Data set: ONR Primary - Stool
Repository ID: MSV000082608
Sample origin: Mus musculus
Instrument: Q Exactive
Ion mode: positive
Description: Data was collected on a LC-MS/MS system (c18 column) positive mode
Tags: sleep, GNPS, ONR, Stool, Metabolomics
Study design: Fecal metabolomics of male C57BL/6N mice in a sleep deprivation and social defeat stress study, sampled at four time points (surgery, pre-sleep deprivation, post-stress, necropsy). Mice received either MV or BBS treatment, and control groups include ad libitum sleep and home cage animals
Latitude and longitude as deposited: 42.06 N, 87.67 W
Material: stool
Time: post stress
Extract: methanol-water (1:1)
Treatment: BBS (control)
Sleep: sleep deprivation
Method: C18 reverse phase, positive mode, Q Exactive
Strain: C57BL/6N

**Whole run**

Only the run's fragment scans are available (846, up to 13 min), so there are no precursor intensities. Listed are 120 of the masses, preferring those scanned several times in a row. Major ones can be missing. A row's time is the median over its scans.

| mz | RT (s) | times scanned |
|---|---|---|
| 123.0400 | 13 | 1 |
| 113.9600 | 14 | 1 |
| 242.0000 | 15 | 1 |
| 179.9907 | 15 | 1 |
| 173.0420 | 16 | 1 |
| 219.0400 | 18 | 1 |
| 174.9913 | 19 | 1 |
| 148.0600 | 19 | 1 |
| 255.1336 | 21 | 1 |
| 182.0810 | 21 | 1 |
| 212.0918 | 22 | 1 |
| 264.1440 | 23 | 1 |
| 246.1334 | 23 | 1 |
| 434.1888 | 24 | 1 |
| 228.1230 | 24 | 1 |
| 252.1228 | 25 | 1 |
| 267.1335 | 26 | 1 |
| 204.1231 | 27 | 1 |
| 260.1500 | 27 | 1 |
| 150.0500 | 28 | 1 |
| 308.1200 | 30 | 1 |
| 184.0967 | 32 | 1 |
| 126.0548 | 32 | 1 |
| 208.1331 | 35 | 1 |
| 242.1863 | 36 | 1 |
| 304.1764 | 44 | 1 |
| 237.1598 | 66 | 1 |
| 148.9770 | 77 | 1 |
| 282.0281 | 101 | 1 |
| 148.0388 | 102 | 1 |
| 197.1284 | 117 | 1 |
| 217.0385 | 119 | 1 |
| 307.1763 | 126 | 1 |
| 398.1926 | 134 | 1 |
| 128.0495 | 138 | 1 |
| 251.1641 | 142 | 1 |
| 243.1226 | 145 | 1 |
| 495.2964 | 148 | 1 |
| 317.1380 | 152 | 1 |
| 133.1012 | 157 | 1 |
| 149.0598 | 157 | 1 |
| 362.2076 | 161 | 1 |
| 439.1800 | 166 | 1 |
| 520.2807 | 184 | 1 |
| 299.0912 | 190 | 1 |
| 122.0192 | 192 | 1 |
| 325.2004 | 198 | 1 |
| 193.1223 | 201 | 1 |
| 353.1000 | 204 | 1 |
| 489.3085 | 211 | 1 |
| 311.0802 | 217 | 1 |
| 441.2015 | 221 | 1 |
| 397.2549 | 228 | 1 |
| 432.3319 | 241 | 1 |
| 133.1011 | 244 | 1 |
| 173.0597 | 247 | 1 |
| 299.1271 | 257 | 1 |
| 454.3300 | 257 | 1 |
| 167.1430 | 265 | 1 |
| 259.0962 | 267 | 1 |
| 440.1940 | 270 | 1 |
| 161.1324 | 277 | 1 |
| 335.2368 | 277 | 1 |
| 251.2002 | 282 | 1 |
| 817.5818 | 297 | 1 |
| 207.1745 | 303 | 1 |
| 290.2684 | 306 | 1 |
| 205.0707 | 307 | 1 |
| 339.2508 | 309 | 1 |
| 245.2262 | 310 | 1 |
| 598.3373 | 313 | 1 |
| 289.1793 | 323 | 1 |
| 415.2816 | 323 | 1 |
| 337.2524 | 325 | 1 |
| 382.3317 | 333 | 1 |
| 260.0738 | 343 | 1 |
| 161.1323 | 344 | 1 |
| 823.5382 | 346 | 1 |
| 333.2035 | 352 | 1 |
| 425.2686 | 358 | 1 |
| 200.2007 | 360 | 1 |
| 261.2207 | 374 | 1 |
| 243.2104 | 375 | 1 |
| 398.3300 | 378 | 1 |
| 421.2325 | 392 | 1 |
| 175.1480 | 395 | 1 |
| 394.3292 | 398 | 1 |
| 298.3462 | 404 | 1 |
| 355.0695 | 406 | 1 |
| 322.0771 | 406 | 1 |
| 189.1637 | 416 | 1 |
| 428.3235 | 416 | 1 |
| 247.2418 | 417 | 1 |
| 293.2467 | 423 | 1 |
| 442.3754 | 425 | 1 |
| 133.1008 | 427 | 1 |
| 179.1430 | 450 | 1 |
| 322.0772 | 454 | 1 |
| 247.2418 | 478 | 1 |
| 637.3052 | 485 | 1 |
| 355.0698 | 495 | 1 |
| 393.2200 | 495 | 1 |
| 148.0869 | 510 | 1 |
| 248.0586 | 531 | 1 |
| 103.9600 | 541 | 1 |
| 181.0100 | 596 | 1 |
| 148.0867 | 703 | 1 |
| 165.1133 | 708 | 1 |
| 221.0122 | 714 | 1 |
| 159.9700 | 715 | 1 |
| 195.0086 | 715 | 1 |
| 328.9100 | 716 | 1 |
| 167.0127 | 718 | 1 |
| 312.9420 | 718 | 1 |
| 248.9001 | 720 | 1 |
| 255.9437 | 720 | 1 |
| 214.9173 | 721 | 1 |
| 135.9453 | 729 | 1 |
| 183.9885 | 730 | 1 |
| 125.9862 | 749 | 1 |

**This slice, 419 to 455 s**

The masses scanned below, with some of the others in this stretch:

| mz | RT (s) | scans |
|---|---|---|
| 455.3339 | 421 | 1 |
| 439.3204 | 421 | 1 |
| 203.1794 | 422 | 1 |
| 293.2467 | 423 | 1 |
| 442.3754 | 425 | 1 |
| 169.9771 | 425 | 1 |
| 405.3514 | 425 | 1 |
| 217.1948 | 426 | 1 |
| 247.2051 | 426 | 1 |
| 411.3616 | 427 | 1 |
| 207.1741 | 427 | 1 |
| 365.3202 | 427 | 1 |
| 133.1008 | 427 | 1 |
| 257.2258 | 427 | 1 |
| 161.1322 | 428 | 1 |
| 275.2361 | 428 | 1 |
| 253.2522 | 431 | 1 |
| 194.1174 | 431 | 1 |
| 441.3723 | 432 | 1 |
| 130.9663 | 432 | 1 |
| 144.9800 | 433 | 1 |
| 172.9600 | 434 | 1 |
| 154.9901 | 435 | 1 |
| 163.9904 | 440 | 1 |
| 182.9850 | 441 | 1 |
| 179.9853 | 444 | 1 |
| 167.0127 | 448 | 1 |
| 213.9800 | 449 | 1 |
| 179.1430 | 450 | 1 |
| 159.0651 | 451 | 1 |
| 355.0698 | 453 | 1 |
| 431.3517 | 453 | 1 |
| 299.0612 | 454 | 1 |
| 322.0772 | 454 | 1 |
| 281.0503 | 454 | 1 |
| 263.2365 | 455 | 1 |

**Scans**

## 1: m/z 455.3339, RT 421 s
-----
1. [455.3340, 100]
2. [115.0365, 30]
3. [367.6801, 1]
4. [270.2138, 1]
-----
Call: Tentative composition C24H48NaO6+. Confidence 0.75.
Peaks: m/z 115.0365 C3H8NaO3+; m/z 455.3340 C24H48NaO6+ (precursor)

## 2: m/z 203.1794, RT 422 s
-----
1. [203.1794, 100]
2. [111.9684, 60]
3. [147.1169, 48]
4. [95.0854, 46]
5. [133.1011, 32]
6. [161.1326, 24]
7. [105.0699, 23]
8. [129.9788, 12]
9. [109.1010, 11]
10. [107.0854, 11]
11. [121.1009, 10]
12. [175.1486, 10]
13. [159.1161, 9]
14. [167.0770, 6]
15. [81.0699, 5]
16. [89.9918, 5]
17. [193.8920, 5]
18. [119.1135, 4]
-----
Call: Ion formula C15H23+; adduct and structure open. Confidence 1.00.
Peaks: m/z 81.0699 C6H9+; m/z 95.0854 C7H11+; m/z 105.0699 C8H9+ loss of C7H14; m/z 107.0854 C8H11+ loss of C7H12; m/z 109.1010 C8H13+ loss of C7H10; m/z 121.1009 C9H13+ loss of C6H10; m/z 133.1011 C10H13+ loss of C5H10; m/z 147.1169 C11H15+ loss of C4H8; m/z 159.1161 C12H15+ loss of C3H8; m/z 161.1326 C12H17+ loss of C3H6; m/z 175.1486 C13H19+ loss of C2H4; m/z 203.1794 C15H23+ (precursor)

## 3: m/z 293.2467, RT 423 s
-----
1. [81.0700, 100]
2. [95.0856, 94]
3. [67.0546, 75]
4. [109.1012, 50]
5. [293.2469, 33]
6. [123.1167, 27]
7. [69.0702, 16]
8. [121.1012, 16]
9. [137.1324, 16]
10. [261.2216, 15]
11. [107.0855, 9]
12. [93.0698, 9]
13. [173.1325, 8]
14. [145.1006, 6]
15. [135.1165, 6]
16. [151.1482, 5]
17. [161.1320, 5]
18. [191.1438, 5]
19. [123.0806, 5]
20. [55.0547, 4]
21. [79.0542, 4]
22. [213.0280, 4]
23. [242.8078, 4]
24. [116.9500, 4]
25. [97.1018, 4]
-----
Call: Probably FA 18:3 methyl ester, C19H32O2, as [M+H]+. Confidence 0.73.
Peaks: m/z 55.0547 C4H7+; m/z 67.0546 C5H7+; m/z 69.0702 C5H9+; m/z 79.0542 C6H7+; m/z 81.0700 C6H9+; m/z 93.0698 C7H9+; m/z 95.0856 C7H11+; m/z 97.1018 C7H13+; m/z 107.0855 C8H11+; m/z 109.1012 C8H13+; m/z 121.1012 C9H13+; m/z 123.0806 C8H11O+; m/z 123.1167 C9H15+; m/z 135.1165 C10H15+; m/z 137.1324 C10H17+; m/z 145.1006 C11H13+; m/z 151.1482 C11H19+; m/z 161.1320 C12H17+; m/z 191.1438 C13H19O+; m/z 261.2216 C18H29O+ loss of CH4O; m/z 293.2469 C19H33O2+ (precursor)

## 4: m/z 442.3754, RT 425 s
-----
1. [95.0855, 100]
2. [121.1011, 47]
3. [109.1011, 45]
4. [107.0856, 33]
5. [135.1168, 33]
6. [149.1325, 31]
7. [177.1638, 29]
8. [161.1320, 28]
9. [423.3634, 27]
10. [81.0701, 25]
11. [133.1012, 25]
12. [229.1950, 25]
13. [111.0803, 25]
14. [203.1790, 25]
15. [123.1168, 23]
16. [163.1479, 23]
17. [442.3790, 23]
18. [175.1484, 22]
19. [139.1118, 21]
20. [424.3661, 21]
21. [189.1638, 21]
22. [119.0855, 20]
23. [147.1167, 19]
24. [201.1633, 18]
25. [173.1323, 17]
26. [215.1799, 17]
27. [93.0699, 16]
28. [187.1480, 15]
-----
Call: Ion formula C30H49O2+; adduct and structure open. Confidence 0.94. Likely class: Prenol lipids. What was isolated is the M+1 isotope of that ion.

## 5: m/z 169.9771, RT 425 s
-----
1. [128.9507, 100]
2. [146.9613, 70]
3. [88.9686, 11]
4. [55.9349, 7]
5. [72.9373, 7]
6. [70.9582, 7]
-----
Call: Likely inorganic or metal-containing ion. Confidence 0.80.

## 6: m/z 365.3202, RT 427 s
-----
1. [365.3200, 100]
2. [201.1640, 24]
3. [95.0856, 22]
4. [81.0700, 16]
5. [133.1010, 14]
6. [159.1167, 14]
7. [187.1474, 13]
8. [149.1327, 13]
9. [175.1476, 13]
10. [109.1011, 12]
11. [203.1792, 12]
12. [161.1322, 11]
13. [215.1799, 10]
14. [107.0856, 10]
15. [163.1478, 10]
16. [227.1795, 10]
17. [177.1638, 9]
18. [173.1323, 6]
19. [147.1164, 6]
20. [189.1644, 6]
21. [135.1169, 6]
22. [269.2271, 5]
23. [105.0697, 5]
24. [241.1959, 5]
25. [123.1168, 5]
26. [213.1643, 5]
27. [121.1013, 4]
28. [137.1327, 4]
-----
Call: Tentative composition C27H41+. Confidence 0.78.
Peaks: m/z 81.0700 C6H9+; m/z 95.0856 C7H11+; m/z 105.0697 C8H9+; m/z 107.0856 C8H11+; m/z 109.1011 C8H13+; m/z 121.1013 C9H13+; m/z 123.1168 C9H15+; m/z 133.1010 C10H13+; m/z 135.1169 C10H15+; m/z 137.1327 C10H17+; m/z 147.1164 C11H15+; m/z 149.1327 C11H17+; m/z 159.1167 C12H15+; m/z 161.1322 C12H17+; m/z 163.1478 C12H19+; m/z 173.1323 C13H17+; m/z 175.1476 C13H19+; m/z 177.1638 C13H21+; m/z 187.1474 C14H19+; m/z 189.1644 C14H21+; m/z 201.1640 C15H21+; m/z 203.1792 C15H23+; m/z 213.1643 C16H21+; m/z 215.1799 C16H23+; m/z 227.1795 C17H23+; m/z 241.1959 C18H25+; m/z 269.2271 C20H29+ loss of C7H12; m/z 365.3200 C27H41+ (precursor)

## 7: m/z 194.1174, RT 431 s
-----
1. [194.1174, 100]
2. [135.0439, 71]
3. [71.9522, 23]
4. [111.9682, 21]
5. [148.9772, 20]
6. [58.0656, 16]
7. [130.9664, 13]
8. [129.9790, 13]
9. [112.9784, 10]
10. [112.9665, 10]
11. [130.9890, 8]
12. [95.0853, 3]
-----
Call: [M]+ of C11H16NO2; best candidate, uncertain: (4-carboxyphenyl)methyl-trimethylazanium, C[N+](C)(C)Cc1ccc(C(=O)O)cc1.

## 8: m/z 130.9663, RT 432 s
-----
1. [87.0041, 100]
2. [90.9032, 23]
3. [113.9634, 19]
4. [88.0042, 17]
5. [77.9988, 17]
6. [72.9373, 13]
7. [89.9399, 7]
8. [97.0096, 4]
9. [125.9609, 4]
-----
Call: Likely inorganic or metal-containing ion. Confidence 0.80.

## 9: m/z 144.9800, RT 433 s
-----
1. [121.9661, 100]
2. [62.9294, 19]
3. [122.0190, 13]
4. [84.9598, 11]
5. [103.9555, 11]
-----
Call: Likely inorganic or metal-containing ion. Confidence 0.80.

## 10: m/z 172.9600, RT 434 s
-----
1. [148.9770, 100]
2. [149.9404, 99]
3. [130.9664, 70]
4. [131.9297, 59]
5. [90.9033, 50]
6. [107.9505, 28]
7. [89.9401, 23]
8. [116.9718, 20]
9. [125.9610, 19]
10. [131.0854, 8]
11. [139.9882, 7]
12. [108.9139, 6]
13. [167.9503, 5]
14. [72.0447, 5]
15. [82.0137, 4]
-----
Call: Likely inorganic or metal-containing ion. Confidence 0.80.

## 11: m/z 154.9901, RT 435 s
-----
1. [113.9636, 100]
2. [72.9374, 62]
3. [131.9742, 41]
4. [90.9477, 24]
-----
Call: Likely inorganic or metal-containing ion. Confidence 0.80.

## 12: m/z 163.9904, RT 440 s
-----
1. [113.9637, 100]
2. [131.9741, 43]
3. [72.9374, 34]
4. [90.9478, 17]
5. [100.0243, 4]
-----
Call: Likely inorganic or metal-containing ion. Confidence 0.80.

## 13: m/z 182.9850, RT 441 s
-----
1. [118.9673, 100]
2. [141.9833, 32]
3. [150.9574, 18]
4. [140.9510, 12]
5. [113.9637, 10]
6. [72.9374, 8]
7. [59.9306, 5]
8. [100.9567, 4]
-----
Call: Likely inorganic or metal-containing ion. Confidence 0.80.

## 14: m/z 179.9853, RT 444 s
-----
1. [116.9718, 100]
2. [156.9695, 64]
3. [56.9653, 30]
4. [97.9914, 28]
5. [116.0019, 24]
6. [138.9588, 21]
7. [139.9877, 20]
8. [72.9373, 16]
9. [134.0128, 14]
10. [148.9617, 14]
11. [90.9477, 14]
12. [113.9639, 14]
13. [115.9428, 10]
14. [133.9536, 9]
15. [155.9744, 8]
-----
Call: Likely inorganic or metal-containing ion. Confidence 0.80.

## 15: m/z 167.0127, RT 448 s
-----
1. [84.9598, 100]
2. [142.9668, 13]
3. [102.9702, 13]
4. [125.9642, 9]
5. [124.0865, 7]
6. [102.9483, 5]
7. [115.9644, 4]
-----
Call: Likely inorganic or metal-containing ion. Confidence 0.80.

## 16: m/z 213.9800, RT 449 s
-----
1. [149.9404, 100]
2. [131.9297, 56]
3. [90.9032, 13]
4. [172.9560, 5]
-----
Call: Likely inorganic or metal-containing ion. Confidence 0.80.

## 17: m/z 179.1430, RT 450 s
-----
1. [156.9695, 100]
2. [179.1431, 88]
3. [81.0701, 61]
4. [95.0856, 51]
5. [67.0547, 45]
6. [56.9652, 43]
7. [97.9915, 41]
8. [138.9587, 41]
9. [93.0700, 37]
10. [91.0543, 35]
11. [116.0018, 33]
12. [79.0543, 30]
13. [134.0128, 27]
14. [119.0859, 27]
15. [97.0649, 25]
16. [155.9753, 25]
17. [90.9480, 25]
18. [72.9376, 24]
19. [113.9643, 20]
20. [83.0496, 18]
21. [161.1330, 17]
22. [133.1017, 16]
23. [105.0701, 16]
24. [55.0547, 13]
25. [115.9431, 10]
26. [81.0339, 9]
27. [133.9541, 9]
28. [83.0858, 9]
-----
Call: Ion formula C12H19O+; adduct and structure open. Confidence 1.00.
Peaks: m/z 55.0547 C4H7+; m/z 67.0547 C5H7+; m/z 79.0543 C6H7+; m/z 81.0339 C5H5O+ loss of C7H14; m/z 81.0701 C6H9+ loss of C6H10O; m/z 83.0496 C5H7O+ loss of C7H12; m/z 83.0858 C6H11+ loss of C6H8O; m/z 91.0543 C7H7+ loss of C5H12O; m/z 93.0700 C7H9+ loss of C5H10O; m/z 95.0856 C7H11+ loss of C5H8O; m/z 97.0649 C6H9O+ loss of C6H10; m/z 105.0701 C8H9+ loss of C4H10O; m/z 119.0859 C9H11+ loss of C3H8O; m/z 133.1017 C10H13+ loss of C2H6O; m/z 161.1330 C12H17+ loss of H2O; m/z 179.1431 C12H19O+ (precursor)

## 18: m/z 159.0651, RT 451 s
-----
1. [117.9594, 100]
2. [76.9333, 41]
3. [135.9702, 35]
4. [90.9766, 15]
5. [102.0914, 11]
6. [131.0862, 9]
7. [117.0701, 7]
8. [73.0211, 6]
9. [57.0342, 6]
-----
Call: Likely inorganic or metal-containing ion. This scan alone may not settle the call. Confidence 0.78.

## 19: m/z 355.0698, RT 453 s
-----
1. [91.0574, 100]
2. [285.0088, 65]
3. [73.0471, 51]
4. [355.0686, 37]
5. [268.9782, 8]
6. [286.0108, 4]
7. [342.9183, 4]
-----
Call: Likely siloxane background ion. Confidence 0.95.

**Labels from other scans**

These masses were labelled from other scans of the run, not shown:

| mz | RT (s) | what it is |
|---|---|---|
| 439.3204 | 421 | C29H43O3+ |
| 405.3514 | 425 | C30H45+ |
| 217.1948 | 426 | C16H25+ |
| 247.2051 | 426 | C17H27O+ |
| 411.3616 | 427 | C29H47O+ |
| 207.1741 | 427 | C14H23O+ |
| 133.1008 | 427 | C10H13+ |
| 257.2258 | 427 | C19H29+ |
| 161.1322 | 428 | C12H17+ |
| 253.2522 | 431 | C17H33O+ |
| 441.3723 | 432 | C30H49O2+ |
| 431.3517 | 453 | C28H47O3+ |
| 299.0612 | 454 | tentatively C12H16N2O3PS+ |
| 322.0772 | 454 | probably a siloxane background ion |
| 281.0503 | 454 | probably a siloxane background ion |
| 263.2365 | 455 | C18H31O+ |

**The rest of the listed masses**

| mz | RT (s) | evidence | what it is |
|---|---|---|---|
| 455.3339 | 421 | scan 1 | tentatively C24H48NaO6+ |
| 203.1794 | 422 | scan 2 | C15H23+ |
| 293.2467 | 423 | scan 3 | likely FA 18:3 methyl ester, C19H32O2 [M+H]+ |
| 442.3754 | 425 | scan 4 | perhaps an isotope peak of C30H49O2+ |
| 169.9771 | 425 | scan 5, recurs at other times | probably an inorganic or metal-containing ion (perhaps background, or a peak's tail) |
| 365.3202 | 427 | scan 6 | tentatively C27H41+ |
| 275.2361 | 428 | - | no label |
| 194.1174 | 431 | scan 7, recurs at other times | tentatively (4-carboxyphenyl)methyl-trimethylazanium, C11H16NO2 [M]+, usually a lab contaminant (perhaps background, or a peak's tail) |
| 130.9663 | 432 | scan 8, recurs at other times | probably an inorganic or metal-containing ion (perhaps background, or a peak's tail) |
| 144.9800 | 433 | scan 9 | probably an inorganic or metal-containing ion |
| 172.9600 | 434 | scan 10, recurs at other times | probably an inorganic or metal-containing ion (perhaps background, or a peak's tail) |
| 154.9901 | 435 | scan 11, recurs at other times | probably an inorganic or metal-containing ion (perhaps background, or a peak's tail) |
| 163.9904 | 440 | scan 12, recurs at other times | probably an inorganic or metal-containing ion (perhaps background, or a peak's tail) |
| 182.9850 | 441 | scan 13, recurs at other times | probably an inorganic or metal-containing ion (perhaps background, or a peak's tail) |
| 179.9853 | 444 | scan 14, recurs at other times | probably an inorganic or metal-containing ion (perhaps background, or a peak's tail) |
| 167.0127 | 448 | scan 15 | probably an inorganic or metal-containing ion |
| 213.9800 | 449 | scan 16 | probably an inorganic or metal-containing ion |
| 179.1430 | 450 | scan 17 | C12H19O+ |
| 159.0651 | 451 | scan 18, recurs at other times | probably an inorganic or metal-containing ion (perhaps background, or a peak's tail) |
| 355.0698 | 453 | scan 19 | probably a siloxane background ion |